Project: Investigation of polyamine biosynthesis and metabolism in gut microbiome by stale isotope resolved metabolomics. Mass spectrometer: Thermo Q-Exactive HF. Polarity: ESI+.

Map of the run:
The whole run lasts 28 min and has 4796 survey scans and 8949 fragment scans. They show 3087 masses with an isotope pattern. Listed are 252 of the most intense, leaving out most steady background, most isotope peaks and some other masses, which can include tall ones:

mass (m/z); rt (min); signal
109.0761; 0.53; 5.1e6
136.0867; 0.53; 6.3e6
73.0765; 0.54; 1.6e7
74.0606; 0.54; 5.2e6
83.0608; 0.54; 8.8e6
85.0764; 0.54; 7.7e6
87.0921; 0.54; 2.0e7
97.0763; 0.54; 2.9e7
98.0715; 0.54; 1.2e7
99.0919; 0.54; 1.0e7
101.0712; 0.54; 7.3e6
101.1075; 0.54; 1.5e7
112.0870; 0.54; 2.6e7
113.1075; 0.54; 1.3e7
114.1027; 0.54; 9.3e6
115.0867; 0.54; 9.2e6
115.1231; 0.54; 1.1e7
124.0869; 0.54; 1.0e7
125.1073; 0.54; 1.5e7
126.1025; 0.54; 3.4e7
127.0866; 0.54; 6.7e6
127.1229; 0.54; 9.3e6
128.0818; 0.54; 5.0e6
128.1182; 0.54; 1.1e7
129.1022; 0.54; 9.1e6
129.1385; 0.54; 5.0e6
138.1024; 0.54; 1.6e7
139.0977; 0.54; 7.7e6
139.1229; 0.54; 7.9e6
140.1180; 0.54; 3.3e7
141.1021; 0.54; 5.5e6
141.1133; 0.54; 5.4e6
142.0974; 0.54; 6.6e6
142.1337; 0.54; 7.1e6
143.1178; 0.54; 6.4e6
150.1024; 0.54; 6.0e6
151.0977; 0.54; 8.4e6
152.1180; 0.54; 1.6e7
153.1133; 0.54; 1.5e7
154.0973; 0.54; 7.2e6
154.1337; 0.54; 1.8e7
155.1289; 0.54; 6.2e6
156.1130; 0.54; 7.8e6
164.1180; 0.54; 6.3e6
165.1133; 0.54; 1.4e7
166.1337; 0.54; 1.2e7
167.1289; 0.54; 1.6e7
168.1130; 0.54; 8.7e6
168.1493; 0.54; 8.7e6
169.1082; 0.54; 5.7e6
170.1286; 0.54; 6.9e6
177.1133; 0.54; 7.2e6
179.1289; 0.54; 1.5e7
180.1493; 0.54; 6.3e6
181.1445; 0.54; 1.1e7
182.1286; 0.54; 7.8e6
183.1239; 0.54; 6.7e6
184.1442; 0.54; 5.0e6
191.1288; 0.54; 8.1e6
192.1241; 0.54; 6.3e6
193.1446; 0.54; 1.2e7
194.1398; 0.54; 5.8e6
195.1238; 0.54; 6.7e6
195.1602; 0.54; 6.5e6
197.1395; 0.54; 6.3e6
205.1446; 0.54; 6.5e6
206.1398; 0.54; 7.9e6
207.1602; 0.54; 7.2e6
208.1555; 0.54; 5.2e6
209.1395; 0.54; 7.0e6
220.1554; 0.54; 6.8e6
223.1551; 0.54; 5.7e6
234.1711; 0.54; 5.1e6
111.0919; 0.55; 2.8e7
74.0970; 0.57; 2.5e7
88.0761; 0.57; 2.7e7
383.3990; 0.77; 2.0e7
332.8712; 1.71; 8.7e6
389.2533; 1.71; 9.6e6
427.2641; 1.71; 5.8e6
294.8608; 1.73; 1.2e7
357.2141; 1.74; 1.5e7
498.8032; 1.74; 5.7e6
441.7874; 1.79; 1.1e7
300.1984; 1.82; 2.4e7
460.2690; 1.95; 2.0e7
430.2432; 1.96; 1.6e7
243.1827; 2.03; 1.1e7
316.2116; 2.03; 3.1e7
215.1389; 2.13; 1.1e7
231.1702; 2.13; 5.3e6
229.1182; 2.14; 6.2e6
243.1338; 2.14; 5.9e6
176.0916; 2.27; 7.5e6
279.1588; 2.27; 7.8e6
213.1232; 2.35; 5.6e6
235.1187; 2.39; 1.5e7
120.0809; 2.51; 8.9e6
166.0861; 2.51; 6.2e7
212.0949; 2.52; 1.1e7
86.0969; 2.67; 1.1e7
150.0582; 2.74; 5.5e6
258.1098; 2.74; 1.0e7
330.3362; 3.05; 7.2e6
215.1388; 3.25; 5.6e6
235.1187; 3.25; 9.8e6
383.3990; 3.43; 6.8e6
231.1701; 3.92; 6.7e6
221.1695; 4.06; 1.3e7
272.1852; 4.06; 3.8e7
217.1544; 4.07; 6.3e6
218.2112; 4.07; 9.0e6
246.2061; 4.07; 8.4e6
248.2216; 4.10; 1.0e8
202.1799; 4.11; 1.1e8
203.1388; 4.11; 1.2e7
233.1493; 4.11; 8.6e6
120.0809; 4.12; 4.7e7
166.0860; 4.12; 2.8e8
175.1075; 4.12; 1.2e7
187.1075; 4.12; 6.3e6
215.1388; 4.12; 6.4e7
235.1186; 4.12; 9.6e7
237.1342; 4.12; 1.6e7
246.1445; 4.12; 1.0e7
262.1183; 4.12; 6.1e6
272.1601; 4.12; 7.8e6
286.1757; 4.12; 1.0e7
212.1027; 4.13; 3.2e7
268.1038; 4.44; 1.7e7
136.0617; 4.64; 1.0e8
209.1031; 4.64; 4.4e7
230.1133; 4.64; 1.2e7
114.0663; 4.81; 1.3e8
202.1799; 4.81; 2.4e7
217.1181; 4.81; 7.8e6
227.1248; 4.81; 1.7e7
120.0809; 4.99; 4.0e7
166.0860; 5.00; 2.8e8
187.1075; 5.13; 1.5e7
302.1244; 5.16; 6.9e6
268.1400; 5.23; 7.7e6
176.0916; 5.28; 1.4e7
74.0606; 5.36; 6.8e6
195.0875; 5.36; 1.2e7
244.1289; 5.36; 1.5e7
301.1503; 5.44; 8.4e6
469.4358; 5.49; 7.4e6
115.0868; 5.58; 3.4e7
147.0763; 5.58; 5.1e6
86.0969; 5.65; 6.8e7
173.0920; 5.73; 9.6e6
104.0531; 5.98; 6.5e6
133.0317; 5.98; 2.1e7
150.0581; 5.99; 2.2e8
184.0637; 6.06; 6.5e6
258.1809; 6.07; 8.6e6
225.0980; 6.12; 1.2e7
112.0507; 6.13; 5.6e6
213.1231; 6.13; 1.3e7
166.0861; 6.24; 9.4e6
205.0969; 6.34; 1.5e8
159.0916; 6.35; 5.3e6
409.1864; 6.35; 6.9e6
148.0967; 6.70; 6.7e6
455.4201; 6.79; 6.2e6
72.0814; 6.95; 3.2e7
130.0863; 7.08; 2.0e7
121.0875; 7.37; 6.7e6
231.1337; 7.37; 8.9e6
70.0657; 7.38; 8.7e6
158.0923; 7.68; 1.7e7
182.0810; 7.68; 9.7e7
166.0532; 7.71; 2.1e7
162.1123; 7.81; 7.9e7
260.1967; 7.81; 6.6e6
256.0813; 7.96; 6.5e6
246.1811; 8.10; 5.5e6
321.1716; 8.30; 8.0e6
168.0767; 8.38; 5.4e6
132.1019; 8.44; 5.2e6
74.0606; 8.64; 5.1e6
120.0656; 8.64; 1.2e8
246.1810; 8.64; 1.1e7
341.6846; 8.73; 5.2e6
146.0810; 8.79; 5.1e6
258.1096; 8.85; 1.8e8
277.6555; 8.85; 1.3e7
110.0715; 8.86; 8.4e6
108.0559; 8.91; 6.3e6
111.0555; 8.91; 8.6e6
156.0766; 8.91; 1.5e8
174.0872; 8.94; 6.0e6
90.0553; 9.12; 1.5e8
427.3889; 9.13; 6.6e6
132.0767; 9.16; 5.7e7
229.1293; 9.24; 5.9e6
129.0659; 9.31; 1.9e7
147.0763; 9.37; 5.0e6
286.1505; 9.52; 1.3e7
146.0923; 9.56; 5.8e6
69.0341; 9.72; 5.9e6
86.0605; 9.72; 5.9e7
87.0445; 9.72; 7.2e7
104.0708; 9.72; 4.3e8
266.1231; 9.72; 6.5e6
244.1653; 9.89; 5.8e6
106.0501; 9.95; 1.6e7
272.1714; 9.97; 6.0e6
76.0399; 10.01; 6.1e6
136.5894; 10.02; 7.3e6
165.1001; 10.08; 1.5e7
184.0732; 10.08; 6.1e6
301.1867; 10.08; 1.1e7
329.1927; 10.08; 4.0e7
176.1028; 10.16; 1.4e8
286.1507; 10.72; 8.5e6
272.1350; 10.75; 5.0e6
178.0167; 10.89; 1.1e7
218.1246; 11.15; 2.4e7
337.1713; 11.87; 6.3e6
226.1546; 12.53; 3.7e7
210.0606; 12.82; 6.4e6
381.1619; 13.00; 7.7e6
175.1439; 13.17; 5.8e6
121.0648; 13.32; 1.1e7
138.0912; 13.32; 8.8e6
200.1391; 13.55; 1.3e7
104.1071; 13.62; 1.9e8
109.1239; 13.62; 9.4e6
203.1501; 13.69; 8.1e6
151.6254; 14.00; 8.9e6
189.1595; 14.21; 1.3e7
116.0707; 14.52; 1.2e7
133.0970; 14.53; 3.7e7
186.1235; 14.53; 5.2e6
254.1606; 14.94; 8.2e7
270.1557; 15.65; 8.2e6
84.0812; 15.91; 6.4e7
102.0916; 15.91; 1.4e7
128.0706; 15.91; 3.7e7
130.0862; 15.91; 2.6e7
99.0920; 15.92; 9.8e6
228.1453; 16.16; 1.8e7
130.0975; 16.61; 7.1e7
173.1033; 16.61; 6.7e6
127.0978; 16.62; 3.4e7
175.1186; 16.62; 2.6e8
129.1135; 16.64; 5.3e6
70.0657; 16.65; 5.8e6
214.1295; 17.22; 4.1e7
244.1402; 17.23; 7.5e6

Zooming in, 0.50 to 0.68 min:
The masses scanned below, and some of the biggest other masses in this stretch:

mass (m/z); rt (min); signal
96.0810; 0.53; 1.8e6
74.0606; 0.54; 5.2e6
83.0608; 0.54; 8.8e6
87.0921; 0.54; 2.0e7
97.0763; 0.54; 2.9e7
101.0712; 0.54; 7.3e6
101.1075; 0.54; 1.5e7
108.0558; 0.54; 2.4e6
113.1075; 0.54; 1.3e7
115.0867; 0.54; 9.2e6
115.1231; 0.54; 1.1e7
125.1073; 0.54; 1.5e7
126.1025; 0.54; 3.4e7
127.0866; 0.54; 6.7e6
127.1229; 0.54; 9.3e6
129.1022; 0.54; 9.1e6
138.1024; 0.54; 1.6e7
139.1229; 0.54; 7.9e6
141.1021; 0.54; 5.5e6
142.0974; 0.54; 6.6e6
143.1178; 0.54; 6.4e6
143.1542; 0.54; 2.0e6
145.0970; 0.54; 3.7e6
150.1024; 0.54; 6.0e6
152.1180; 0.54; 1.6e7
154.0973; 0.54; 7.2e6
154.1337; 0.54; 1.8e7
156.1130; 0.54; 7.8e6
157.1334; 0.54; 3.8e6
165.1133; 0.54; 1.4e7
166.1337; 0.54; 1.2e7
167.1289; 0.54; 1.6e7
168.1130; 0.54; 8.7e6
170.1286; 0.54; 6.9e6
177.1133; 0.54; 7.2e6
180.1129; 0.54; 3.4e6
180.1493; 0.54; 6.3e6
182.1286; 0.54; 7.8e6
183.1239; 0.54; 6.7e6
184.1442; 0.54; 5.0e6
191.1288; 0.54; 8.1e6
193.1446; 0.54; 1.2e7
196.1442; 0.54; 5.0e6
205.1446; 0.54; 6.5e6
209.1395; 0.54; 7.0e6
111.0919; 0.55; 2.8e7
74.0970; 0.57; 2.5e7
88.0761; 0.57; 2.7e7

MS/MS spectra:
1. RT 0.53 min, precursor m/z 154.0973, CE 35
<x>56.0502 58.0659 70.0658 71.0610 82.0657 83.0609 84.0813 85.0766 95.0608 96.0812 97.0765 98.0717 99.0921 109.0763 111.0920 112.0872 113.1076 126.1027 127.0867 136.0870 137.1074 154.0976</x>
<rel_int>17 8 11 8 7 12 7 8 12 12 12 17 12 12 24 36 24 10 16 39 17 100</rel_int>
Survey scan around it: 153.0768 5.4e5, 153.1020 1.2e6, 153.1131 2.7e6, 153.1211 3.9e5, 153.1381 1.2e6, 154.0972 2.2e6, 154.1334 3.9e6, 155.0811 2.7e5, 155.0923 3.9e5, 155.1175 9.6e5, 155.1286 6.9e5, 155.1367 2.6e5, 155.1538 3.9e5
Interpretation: Likely formula C7H11N3O ([M+H]+, ion C7H12N3O+). The spectrum may be mixed.
Peak formulas, by exact mass:
- 56.0502 C3H6N+ loss of C4H6N2O
- 58.0659 C3H8N+ loss of C4H4N2O
- 70.0658 C4H8N+ loss of C3H4N2O
- 71.0610 C3H7N2+ loss of C4H5NO
- 82.0657 C5H8N+ loss of C2H4N2O
- 83.0609 C4H7N2+ loss of C3H5NO
- 84.0813 C5H10N+ loss of C2H2N2O
- 85.0766 C4H9N2+ loss of C3H3NO
- 95.0608 C5H7N2+ loss of C2H5NO
- 96.0812 C6H10N+ loss of CH2N2O
- 97.0765 C5H9N2+ loss of C2H3NO
- 98.0717 C4H8N3+ loss of C3H4O
- 99.0921 C5H11N2+ loss of C2HNO
- 109.0763 C6H9N2+ loss of CH3NO
- 111.0920 C6H11N2+ loss of HNCO
- 112.0872 C5H10N3+ loss of C2H2O
- 126.1027 C6H12N3+ loss of CO
- 127.0867 C6H11N2O+ loss of HCN
- 136.0870 C7H10N3+ loss of H2O
- 154.0976 precursor

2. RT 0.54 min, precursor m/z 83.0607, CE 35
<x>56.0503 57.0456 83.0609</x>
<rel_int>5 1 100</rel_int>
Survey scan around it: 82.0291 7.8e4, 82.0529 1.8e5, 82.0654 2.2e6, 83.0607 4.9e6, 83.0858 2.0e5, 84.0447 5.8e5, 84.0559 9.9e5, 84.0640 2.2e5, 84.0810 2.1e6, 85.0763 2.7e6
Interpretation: Ion formula C4H7N2+; adduct and structure open. Possibly formed in the source.
Peak formulas, by exact mass:
- 56.0503 C3H6N+ loss of HCN
- 57.0456 C2H5N2+ loss of C2H2
- 83.0609 precursor

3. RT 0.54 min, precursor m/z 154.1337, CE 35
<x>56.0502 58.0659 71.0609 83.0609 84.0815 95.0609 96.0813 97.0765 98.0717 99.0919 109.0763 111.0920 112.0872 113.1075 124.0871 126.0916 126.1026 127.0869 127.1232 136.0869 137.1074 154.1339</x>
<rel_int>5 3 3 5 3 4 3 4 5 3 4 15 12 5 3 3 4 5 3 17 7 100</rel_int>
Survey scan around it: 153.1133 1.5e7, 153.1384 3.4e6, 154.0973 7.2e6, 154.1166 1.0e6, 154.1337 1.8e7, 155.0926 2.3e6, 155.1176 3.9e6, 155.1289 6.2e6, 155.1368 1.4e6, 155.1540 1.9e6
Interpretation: Likely formula C8H15N3 ([M+H]+, ion C8H16N3+).
Peak formulas, by exact mass:
- 56.0502 C3H6N+ loss of C5H10N2
- 58.0659 C3H8N+ loss of C5H8N2
- 71.0609 C3H7N2+ loss of C5H9N
- 83.0609 C4H7N2+ loss of C4H9N
- 84.0815 C5H10N+ loss of C3H6N2
- 95.0609 C5H7N2+ loss of C3H9N
- 96.0813 C6H10N+ loss of C2H6N2
- 97.0765 C5H9N2+ loss of C3H7N
- 98.0717 C4H8N3+ loss of C4H8
- 99.0919 C5H11N2+ loss of C3H5N
- 109.0763 C6H9N2+ loss of C2H7N
- 111.0920 C6H11N2+ loss of C2H5N
- 112.0872 C5H10N3+ loss of C3H6
- 113.1075 C6H13N2+ loss of C2H3N
- 124.0871 C6H10N3+ loss of C2H6
- 126.1026 C6H12N3+ loss of C2H4
- 127.1232 C7H15N2+ loss of HCN
- 137.1074 C8H13N2+ loss of NH3
- 154.1339 precursor

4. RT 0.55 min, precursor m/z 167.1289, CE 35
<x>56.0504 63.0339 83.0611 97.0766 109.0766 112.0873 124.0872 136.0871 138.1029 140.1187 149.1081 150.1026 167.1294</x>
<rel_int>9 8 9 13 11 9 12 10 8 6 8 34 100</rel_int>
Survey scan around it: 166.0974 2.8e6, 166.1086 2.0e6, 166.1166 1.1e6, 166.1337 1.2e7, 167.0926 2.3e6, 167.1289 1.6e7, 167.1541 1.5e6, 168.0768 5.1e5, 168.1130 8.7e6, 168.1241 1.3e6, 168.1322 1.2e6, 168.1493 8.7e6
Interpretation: Likely formula C8H14N4 ([M+H]+, ion C8H15N4+).
Peak formulas, by exact mass:
- 56.0504 C3H6N+
- 83.0611 C4H7N2+ loss of C4H8N2
- 97.0766 C5H9N2+ loss of C3H6N2
- 109.0766 C6H9N2+ loss of C2H6N2
- 112.0873 C5H10N3+ loss of C3H5N
- 124.0872 C6H10N3+ loss of C2H5N
- 136.0871 C7H10N3+ loss of CH5N
- 138.1029 C7H12N3+ loss of CH3N
- 140.1187 C7H14N3+ loss of HCN
- 150.1026 C8H12N3+ loss of NH3
- 167.1294 precursor

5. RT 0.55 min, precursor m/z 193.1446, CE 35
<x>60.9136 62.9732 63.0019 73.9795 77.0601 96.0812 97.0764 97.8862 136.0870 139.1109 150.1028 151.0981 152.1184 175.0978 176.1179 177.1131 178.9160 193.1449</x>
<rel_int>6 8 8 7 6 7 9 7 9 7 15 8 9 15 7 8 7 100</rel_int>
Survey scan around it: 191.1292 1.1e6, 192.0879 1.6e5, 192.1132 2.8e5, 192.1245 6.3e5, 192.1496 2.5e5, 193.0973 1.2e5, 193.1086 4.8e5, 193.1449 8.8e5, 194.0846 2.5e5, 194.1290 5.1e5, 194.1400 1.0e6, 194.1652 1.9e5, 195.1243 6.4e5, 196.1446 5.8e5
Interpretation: Ion formula C10H17N4+; adduct and structure open. Another ion of the same compound would help confirm this.
Peak formulas, by exact mass:
- 96.0812 C6H10N+ loss of C4H7N3
- 97.0764 C5H9N2+ loss of C5H8N2
- 136.0870 C7H10N3+ loss of C3H7N
- 150.1028 C8H12N3+ loss of C2H5N
- 151.0981 C7H11N4+ loss of C3H6
- 152.1184 C8H14N3+ loss of C2H3N
- 176.1179 C10H14N3+ loss of NH3
- 193.1449 precursor

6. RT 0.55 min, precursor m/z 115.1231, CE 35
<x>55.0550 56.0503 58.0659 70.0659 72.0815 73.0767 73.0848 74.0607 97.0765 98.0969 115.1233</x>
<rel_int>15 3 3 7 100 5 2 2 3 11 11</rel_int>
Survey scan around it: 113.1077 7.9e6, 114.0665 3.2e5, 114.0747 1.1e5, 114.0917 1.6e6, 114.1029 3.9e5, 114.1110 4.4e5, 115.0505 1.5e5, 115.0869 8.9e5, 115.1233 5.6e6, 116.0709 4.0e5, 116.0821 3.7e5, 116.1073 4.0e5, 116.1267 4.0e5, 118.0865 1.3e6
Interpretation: Likely formula C6H14N2 ([M+H]+, ion C6H15N2+).
Peak formulas, by exact mass:
- 55.0550 C4H7+ loss of C2H8N2
- 70.0659 C4H8N+ loss of C2H7N
- 72.0815 C4H10N+ loss of C2H5N
- 73.0767 C3H9N2+ loss of C3H6
- 98.0969 C6H12N+ loss of NH3
- 115.1233 precursor
Ranked candidates for C6H14N2 [M+H]+:
- 2,4,5-trimethylimidazolidine, CC1NC(C)C(C)N1, p=0.05
- 2-methyl-1,3-diazepane, CC1NCCCCN1, p=0.04
- N'-ethenylbutane-1,4-diamine, C=CNCCCCN, p=0.04
- 2-(aziridin-1-yl)-2-methylpropan-1-amine, CC(C)(CN)N1CC1, p=0.03
- something else, p=0.84

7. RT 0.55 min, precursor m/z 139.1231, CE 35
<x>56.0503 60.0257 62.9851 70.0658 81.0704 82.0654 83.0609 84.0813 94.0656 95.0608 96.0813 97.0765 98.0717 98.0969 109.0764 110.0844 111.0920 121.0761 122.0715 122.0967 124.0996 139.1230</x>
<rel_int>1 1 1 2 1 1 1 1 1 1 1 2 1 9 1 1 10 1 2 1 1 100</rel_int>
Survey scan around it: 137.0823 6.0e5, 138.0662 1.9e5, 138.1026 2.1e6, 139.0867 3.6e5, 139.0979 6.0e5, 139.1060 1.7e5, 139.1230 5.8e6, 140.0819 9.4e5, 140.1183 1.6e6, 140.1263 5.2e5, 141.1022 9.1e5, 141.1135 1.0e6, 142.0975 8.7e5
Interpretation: Ion formula C8H15N2+; adduct and structure open. Possibly formed in the source.
Peak formulas, by exact mass:
- 56.0503 C3H6N+ loss of C5H9N
- 70.0658 C4H8N+ loss of C4H7N
- 81.0704 C6H9+ loss of C2H6N2
- 82.0654 C5H8N+ loss of C3H7N
- 83.0609 C4H7N2+ loss of C4H8
- 84.0813 C5H10N+ loss of C3H5N
- 94.0656 C6H8N+ loss of C2H7N
- 95.0608 C5H7N2+ loss of C3H8
- 96.0813 C6H10N+ loss of C2H5N
- 97.0765 C5H9N2+ loss of C3H6
- 98.0969 C6H12N+ loss of C2H3N
- 109.0764 C6H9N2+ loss of C2H6
- 111.0920 C6H11N2+ loss of C2H4
- 122.0967 C8H12N+ loss of NH3
- 139.1230 precursor

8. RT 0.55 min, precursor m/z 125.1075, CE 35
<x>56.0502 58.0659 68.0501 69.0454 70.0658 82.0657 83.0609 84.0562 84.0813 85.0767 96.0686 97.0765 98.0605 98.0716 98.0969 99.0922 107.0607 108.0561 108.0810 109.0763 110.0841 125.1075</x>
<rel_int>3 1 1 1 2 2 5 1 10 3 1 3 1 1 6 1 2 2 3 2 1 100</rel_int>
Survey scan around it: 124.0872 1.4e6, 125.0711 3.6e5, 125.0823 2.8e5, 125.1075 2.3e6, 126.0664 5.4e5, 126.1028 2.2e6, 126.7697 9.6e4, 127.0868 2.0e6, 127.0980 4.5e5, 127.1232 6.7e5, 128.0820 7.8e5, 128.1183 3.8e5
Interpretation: Ion formula C7H13N2+; adduct and structure open.
Peak formulas, by exact mass:
- 56.0502 C3H6N+ loss of C4H7N
- 58.0659 C3H8N+ loss of C4H5N
- 68.0501 C4H6N+ loss of C3H7N
- 69.0454 C3H5N2+ loss of C4H8
- 70.0658 C4H8N+ loss of C3H5N
- 82.0657 C5H8N+ loss of C2H5N
- 83.0609 C4H7N2+ loss of C3H6
- 84.0813 C5H10N+ loss of C2H3N
- 85.0767 C4H9N2+ loss of C3H4
- 97.0765 C5H9N2+ loss of C2H4
- 98.0969 C6H12N+ loss of HCN
- 99.0922 C5H11N2+ loss of C2H2
- 108.0810 C7H10N+ loss of NH3
- 109.0763 C6H9N2+ loss of CH4
- 125.1075 precursor

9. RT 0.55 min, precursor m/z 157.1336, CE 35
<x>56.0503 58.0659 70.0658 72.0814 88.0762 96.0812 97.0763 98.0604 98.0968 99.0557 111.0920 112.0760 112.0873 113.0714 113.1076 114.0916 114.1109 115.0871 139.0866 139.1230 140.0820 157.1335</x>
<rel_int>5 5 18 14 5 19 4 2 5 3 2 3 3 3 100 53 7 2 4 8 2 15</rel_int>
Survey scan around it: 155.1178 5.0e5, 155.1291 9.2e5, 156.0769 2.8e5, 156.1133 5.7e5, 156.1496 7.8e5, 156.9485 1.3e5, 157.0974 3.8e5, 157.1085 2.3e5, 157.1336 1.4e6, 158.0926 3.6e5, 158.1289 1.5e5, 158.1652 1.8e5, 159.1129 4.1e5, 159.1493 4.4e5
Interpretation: Likely formula C8H16N2O ([M+H]+, ion C8H17N2O+).
Peak formulas, by exact mass:
- 56.0503 C3H6N+
- 58.0659 C3H8N+ loss of C5H9NO
- 70.0658 C4H8N+ loss of C4H9NO
- 72.0814 C4H10N+ loss of C4H7NO
- 88.0762 C4H10NO+ loss of C4H7N
- 96.0812 C6H10N+ loss of C2H7NO
- 98.0968 C6H12N+ loss of C2H5NO
- 113.1076 C6H13N2+ loss of C2H4O
- 114.0916 C6H12NO+ loss of C2H5N
- 139.1230 C8H15N2+ loss of H2O
- 157.1335 precursor

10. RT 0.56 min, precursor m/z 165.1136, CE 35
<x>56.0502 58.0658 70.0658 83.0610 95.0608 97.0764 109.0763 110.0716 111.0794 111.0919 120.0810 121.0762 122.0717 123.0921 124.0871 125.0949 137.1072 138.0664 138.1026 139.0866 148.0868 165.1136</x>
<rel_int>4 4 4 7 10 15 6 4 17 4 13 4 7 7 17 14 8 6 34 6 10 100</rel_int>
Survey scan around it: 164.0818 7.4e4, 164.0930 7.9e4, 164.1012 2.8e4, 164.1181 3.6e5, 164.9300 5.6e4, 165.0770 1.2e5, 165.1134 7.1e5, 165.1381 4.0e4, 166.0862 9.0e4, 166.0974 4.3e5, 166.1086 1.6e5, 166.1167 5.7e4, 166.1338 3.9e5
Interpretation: Ion formula C8H13N4+; adduct and structure open.
Peak formulas, by exact mass:
- 56.0502 C3H6N+
- 58.0658 C3H8N+
- 70.0658 C4H8N+ loss of C4H5N3
- 83.0610 C4H7N2+ loss of C4H6N2
- 95.0608 C5H7N2+ loss of C3H6N2
- 97.0764 C5H9N2+ loss of C3H4N2
- 109.0763 C6H9N2+ loss of C2H4N2
- 110.0716 C5H8N3+ loss of C3H5N
- 111.0919 C6H11N2+ loss of C2H2N2
- 121.0762 C7H9N2+ loss of CH4N2
- 122.0717 C6H8N3+ loss of C2H5N
- 123.0921 C7H11N2+ loss of CH2N2
- 124.0871 C6H10N3+ loss of C2H3N
- 138.1026 C7H12N3+ loss of HCN
- 148.0868 C8H10N3+ loss of NH3
- 165.1136 precursor

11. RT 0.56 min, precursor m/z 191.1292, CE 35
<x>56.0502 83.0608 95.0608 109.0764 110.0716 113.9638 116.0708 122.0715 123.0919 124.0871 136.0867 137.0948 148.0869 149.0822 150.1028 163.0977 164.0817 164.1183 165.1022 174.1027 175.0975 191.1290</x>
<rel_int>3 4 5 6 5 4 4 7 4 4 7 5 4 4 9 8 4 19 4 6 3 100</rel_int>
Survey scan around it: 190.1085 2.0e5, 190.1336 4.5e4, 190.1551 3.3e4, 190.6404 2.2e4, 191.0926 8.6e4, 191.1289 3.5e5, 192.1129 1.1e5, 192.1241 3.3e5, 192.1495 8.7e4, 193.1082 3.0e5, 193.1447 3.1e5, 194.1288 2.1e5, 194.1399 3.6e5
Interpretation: Best ion formula, uncertain: C10H15N4+.
Peak formulas, by exact mass:
- 56.0502 C3H6N+
- 83.0608 C4H7N2+
- 95.0608 C5H7N2+ loss of C5H8N2
- 109.0764 C6H9N2+ loss of C4H6N2
- 110.0716 C5H8N3+ loss of C5H7N
- 122.0715 C6H8N3+ loss of C4H7N
- 123.0919 C7H11N2+ loss of C3H4N2
- 124.0871 C6H10N3+ loss of C4H5N
- 136.0867 C7H10N3+ loss of C3H5N
- 137.0948 C7H11N3+•
- 148.0869 C8H10N3+ loss of C2H5N
- 149.0822 C7H9N4+ loss of C3H6
- 150.1028 C8H12N3+ loss of C2H3N
- 163.0977 C8H11N4+ loss of C2H4
- 164.1183 C9H14N3+ loss of HCN
- 174.1027 C10H12N3+ loss of NH3
- 175.0975 C9H11N4+ loss of CH4
- 191.1290 precursor

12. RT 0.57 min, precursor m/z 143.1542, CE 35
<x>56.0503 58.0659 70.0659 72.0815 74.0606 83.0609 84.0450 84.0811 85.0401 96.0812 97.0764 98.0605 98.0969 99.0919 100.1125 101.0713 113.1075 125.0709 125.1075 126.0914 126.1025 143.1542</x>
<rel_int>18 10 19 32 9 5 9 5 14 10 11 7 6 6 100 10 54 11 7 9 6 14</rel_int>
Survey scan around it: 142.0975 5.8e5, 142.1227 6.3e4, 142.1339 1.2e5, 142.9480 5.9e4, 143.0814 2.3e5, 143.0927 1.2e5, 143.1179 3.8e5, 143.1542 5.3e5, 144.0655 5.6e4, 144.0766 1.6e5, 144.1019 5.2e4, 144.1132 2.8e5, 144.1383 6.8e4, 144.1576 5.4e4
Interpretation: Ion formula C8H19N2+; adduct and structure open.
Peak formulas, by exact mass:
- 56.0503 C3H6N+ loss of C5H13N
- 58.0659 C3H8N+ loss of C5H11N
- 70.0659 C4H8N+ loss of C4H11N
- 72.0815 C4H10N+ loss of C4H9N
- 84.0811 C5H10N+ loss of C3H9N
- 98.0969 C6H12N+ loss of C2H7N
- 99.0919 C5H11N2+ loss of C3H8
- 100.1125 C6H14N+ loss of C2H5N
- 113.1075 C6H13N2+ loss of C2H6
- 143.1542 precursor

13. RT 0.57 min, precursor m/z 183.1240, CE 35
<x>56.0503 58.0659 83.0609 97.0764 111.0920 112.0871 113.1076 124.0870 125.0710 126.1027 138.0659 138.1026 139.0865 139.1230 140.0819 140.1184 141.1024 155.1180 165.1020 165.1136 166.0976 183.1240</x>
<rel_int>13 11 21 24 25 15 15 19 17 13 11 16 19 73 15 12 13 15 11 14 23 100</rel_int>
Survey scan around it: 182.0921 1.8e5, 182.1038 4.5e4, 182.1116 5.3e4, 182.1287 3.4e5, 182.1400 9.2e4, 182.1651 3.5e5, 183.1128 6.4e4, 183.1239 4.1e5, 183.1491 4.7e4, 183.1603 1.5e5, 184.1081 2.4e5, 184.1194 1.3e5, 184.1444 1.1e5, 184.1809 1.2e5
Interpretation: Likely formula C8H14N4O ([M+H]+, ion C8H15N4O+).
Peak formulas, by exact mass:
- 56.0503 C3H6N+
- 58.0659 C3H8N+
- 83.0609 C4H7N2+
- 97.0764 C5H9N2+ loss of C3H6N2O
- 111.0920 C6H11N2+ loss of C2H4N2O
- 112.0871 C5H10N3+ loss of C3H5NO
- 113.1076 C6H13N2+ loss of C2H2N2O
- 124.0870 C6H10N3+ loss of C2H5NO
- 125.0710 C6H9N2O+ loss of C2H6N2
- 126.1027 C6H12N3+ loss of C2H3NO
- 138.0659 C6H8N3O+ loss of C2H7N
- 138.1026 C7H12N3+ loss of CH3NO
- 139.0865 C7H11N2O+ loss of CH4N2
- 140.0819 C6H10N3O+ loss of C2H5N
- 140.1184 C7H14N3+ loss of HNCO
- 141.1024 C7H13N2O+ loss of CH2N2
- 165.1136 C8H13N4+ loss of H2O
- 166.0976 C8H12N3O+ loss of NH3
- 183.1240 precursor
Ranked candidates for C8H14N4O [M+H]+:
- CC(=O)NN(C)CCc1cnc[nH]1 (in silico), p=0.10
- something else, p=0.90

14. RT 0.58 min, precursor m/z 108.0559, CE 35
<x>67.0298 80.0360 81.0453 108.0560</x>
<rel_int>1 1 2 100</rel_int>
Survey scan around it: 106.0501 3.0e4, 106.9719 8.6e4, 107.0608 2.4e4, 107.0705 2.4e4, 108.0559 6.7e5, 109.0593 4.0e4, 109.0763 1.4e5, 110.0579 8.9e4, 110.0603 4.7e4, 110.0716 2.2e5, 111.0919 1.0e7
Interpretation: Best ion formula, uncertain: C5H6N3+.
Peak formulas, by exact mass:
- 67.0298 C3H3N2+ loss of C2H3N
- 81.0453 C4H5N2+ loss of HCN
- 108.0560 precursor

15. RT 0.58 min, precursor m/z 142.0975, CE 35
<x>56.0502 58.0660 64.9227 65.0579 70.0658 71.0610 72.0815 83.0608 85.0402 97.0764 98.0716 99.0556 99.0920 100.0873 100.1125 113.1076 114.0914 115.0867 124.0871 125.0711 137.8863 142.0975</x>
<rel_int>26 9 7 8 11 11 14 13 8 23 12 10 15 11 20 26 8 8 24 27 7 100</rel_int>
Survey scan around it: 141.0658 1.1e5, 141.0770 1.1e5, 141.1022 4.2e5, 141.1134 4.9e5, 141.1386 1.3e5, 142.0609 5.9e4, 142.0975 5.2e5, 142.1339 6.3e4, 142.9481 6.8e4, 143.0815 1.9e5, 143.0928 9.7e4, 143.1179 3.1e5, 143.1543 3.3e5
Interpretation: Likely formula C6H11N3O ([M+H]+, ion C6H12N3O+).
Peak formulas, by exact mass:
- 56.0502 C3H6N+ loss of C3H6N2O
- 58.0660 C3H8N+ loss of C3H4N2O
- 70.0658 C4H8N+ loss of C2H4N2O
- 71.0610 C3H7N2+ loss of C3H5NO
- 72.0815 C4H10N+ loss of C2H2N2O
- 83.0608 C4H7N2+ loss of C2H5NO
- 85.0402 C3H5N2O+ loss of C3H7N
- 97.0764 C5H9N2+ loss of CH3NO
- 98.0716 C4H8N3+ loss of C2H4O
- 99.0556 C4H7N2O+ loss of C2H5N
- 99.0920 C5H11N2+ loss of HNCO
- 100.0873 C4H10N3+ loss of C2H2O
- 115.0867 C5H11N2O+ loss of HCN
- 124.0871 C6H10N3+ loss of H2O
- 125.0711 C6H9N2O+ loss of NH3
- 142.0975 precursor
Ranked candidates for C6H11N3O [M+H]+:
- Histidinol, NC(CO)Cc1c[nH]cn1, p=0.14
- something else, p=0.86

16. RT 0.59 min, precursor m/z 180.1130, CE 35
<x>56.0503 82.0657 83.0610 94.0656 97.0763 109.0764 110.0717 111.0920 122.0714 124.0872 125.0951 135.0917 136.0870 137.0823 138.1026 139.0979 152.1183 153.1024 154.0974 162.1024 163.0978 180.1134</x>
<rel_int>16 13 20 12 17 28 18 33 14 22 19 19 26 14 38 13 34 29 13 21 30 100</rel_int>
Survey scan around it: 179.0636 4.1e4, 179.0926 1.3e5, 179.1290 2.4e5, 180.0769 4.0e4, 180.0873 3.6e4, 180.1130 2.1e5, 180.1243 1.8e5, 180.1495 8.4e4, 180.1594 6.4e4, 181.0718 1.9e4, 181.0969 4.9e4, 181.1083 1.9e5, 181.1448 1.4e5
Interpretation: Ion formula C9H14N3O+; adduct and structure open. A better scan would help confirm this. The spectrum may be mixed.
Peak formulas, by exact mass:
- 56.0503 C3H6N+
- 82.0657 C5H8N+ loss of C4H6N2O
- 83.0610 C4H7N2+ loss of C5H7NO
- 94.0656 C6H8N+ loss of C3H6N2O
- 97.0763 C5H9N2+ loss of C4H5NO
- 109.0764 C6H9N2+ loss of C3H5NO
- 110.0717 C5H8N3+ loss of C4H6O
- 111.0920 C6H11N2+ loss of C3H3NO
- 122.0714 C6H8N3+ loss of C3H6O
- 124.0872 C6H10N3+ loss of C3H4O
- 135.0917 C8H11N2+ loss of CH3NO
- 136.0870 C7H10N3+ loss of C2H4O
- 138.1026 C7H12N3+ loss of C2H2O
- 152.1183 C8H14N3+ loss of CO
- 153.1024 C8H13N2O+ loss of HCN
- 154.0974 C7H12N3O+ loss of C2H2
- 162.1024 C9H12N3+ loss of H2O
- 180.1134 precursor

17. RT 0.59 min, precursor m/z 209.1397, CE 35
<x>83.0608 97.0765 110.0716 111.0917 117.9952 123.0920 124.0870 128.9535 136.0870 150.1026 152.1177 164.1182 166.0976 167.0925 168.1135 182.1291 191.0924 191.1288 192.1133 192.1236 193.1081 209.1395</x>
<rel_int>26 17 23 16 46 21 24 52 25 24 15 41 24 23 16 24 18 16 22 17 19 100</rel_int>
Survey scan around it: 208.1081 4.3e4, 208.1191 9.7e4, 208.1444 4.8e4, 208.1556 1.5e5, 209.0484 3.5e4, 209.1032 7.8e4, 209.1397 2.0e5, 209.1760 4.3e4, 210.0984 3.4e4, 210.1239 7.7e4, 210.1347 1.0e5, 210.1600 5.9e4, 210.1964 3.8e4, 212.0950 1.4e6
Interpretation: Best ion formula, uncertain: C10H17N4O+. Another ion of the same compound would help confirm this. The spectrum may be mixed.
Peak formulas, by exact mass:
- 83.0608 C4H7N2+
- 97.0765 C5H9N2+
- 110.0716 C5H8N3+ loss of C5H9NO
- 111.0917 C6H11N2+ loss of C4H6N2O
- 123.0920 C7H11N2+ loss of C3H6N2O
- 124.0870 C6H10N3+ loss of C4H7NO
- 136.0870 C7H10N3+ loss of C3H7NO
- 150.1026 C8H12N3+ loss of C2H5NO
- 152.1177 C8H14N3+ loss of C2H3NO
- 164.1182 C9H14N3+ loss of CH3NO
- 166.0976 C8H12N3O+ loss of C2H5N
- 167.0925 C7H11N4O+ loss of C3H6
- 168.1135 C8H14N3O+ loss of C2H3N
- 182.1291 C9H16N3O+ loss of HCN
- 191.1288 C10H15N4+ loss of H2O
- 192.1133 C10H14N3O+ loss of NH3
- 193.1081 C9H13N4O+ loss of CH4
- 209.1395 precursor

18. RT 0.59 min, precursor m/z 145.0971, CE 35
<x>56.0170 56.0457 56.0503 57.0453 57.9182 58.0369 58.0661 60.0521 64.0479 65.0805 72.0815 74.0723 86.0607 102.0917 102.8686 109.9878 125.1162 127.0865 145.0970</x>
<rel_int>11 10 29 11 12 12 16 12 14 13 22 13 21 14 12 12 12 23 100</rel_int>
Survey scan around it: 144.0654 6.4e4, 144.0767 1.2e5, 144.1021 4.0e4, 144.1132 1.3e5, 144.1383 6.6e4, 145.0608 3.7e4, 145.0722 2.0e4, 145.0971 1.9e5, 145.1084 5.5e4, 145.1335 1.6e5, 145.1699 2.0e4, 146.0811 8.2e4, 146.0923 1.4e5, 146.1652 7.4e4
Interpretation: Ion formula C6H13N2O2+; adduct and structure open.
Peak formulas, by exact mass:
- 56.0503 C3H6N+ loss of C3H7NO2
- 57.0453 C2H5N2+ loss of C4H8O2
- 58.0661 C3H8N+ loss of C3H5NO2
- 72.0815 C4H10N+ loss of C2H3NO2
- 86.0607 C4H8NO+ loss of C2H5NO
- 102.0917 C5H12NO+ loss of HNCO
- 127.0865 C6H11N2O+ loss of H2O
- 145.0970 precursor

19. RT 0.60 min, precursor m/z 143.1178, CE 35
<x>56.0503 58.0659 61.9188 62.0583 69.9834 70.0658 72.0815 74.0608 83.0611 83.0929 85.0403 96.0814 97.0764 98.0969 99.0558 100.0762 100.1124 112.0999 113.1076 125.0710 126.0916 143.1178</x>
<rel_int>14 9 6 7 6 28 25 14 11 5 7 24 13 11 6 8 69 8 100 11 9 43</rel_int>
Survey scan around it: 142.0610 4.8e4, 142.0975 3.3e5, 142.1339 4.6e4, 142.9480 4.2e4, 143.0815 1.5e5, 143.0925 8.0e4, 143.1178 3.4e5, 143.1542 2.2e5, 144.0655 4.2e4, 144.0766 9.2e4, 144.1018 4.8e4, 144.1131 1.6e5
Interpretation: Ion formula C7H15N2O+; adduct and structure open.
Peak formulas, by exact mass:
- 56.0503 C3H6N+ loss of C4H9NO
- 58.0659 C3H8N+ loss of C4H7NO
- 70.0658 C4H8N+ loss of C3H7NO
- 72.0815 C4H10N+ loss of C3H5NO
- 74.0608 C3H8NO+ loss of C4H7N
- 83.0611 C4H7N2+ loss of C3H8O
- 85.0403 C3H5N2O+ loss of C4H10
- 96.0814 C6H10N+ loss of CH5NO
- 97.0764 C5H9N2+ loss of C2H6O
- 98.0969 C6H12N+ loss of CH3NO
- 99.0558 C4H7N2O+ loss of C3H8
- 100.0762 C5H10NO+ loss of C2H5N
- 100.1124 C6H14N+ loss of HNCO
- 113.1076 C6H13N2+ loss of CH2O
- 126.0916 C7H12NO+ loss of NH3
- 143.1178 precursor

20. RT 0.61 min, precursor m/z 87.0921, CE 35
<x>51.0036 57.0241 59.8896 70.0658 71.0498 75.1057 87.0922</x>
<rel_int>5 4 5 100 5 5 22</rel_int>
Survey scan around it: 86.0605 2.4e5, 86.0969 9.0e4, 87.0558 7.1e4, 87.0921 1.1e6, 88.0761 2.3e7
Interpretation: Mass differences fit NH3 to 70.0658. Low-mass fragments fit 70.0658 C4H8N+. Often a marker: 70.0658 (proline immonium); isomers are possible. Formula: undetermined. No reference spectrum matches.

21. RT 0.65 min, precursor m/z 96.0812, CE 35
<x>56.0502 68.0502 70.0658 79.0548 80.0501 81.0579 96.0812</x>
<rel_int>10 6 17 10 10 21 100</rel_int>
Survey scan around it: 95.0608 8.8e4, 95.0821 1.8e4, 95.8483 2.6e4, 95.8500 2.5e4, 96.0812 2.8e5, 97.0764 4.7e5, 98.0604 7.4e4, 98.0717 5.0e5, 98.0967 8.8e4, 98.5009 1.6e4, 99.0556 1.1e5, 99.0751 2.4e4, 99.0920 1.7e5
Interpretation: Likely formula C6H9N ([M+H]+, ion C6H10N+).
Peak formulas, by exact mass:
- 56.0502 C3H6N+ loss of C3H4
- 68.0502 C4H6N+ loss of C2H4
- 70.0658 C4H8N+ loss of C2H2
- 79.0548 C6H7+ loss of NH3
- 80.0501 C5H6N+ loss of CH4
- 96.0812 precursor

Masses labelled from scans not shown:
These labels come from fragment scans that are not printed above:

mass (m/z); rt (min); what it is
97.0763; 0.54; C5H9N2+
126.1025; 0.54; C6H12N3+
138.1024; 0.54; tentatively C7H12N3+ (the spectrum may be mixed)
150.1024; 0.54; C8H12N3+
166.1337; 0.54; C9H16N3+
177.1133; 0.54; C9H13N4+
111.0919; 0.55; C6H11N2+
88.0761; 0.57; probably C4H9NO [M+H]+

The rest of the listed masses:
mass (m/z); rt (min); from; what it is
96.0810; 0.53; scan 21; probably C6H9N [M+H]+
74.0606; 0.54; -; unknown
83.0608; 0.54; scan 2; probably C4H7N2+
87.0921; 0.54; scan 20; unknown
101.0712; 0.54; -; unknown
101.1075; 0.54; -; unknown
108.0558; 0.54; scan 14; tentatively C5H6N3+
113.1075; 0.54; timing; probably [M+NH4]+ of the molecule that gives 96.0810 (C6H9N)
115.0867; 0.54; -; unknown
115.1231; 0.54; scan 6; probably C6H14N2 [M+H]+
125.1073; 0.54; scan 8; C7H13N2+
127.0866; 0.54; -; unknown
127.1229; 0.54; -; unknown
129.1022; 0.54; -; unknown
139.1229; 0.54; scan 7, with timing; probably [M+H-H2O]+ of the molecule that gives 157.1334 (C8H16N2O)
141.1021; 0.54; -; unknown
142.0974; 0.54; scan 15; probably C6H11N3O [M+H]+
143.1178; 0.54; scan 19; C7H15N2O+
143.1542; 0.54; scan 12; C8H19N2+
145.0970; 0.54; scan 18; C6H13N2O2+
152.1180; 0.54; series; likely a PEG-type polymer or detergent, in a series 44.026 Da apart in neutral mass
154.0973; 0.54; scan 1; probably C7H11N3O [M+H]+ (the spectrum may be mixed)
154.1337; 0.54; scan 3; probably C8H15N3 [M+H]+
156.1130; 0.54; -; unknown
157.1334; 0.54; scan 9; probably C8H16N2O [M+H]+
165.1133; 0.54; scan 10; C8H13N4+
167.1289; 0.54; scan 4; probably C8H14N4 [M+H]+
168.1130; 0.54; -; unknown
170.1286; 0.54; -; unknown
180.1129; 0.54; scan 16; probably C9H14N3O+ (the spectrum may be mixed)
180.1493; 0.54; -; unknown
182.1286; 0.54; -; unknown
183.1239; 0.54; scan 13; probably C8H14N4O [M+H]+
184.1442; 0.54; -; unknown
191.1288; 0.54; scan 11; tentatively C10H15N4+
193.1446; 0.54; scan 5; probably C10H17N4+
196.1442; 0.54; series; likely a PEG-type polymer or detergent, in a series 44.026 Da apart in neutral mass
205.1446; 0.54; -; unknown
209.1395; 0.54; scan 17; tentatively C10H17N4O+ (the spectrum may be mixed)
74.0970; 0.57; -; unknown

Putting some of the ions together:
- At 0.53 min, 2 masses probably come from one molecule, C6H9N: 96.0810 [M+H]+ and 113.1075 [M+NH4]+.
- At 0.54 min, 2 masses probably come from one molecule, C8H16N2O: 157.1334 [M+H]+ and 139.1229 [M+H-H2O]+.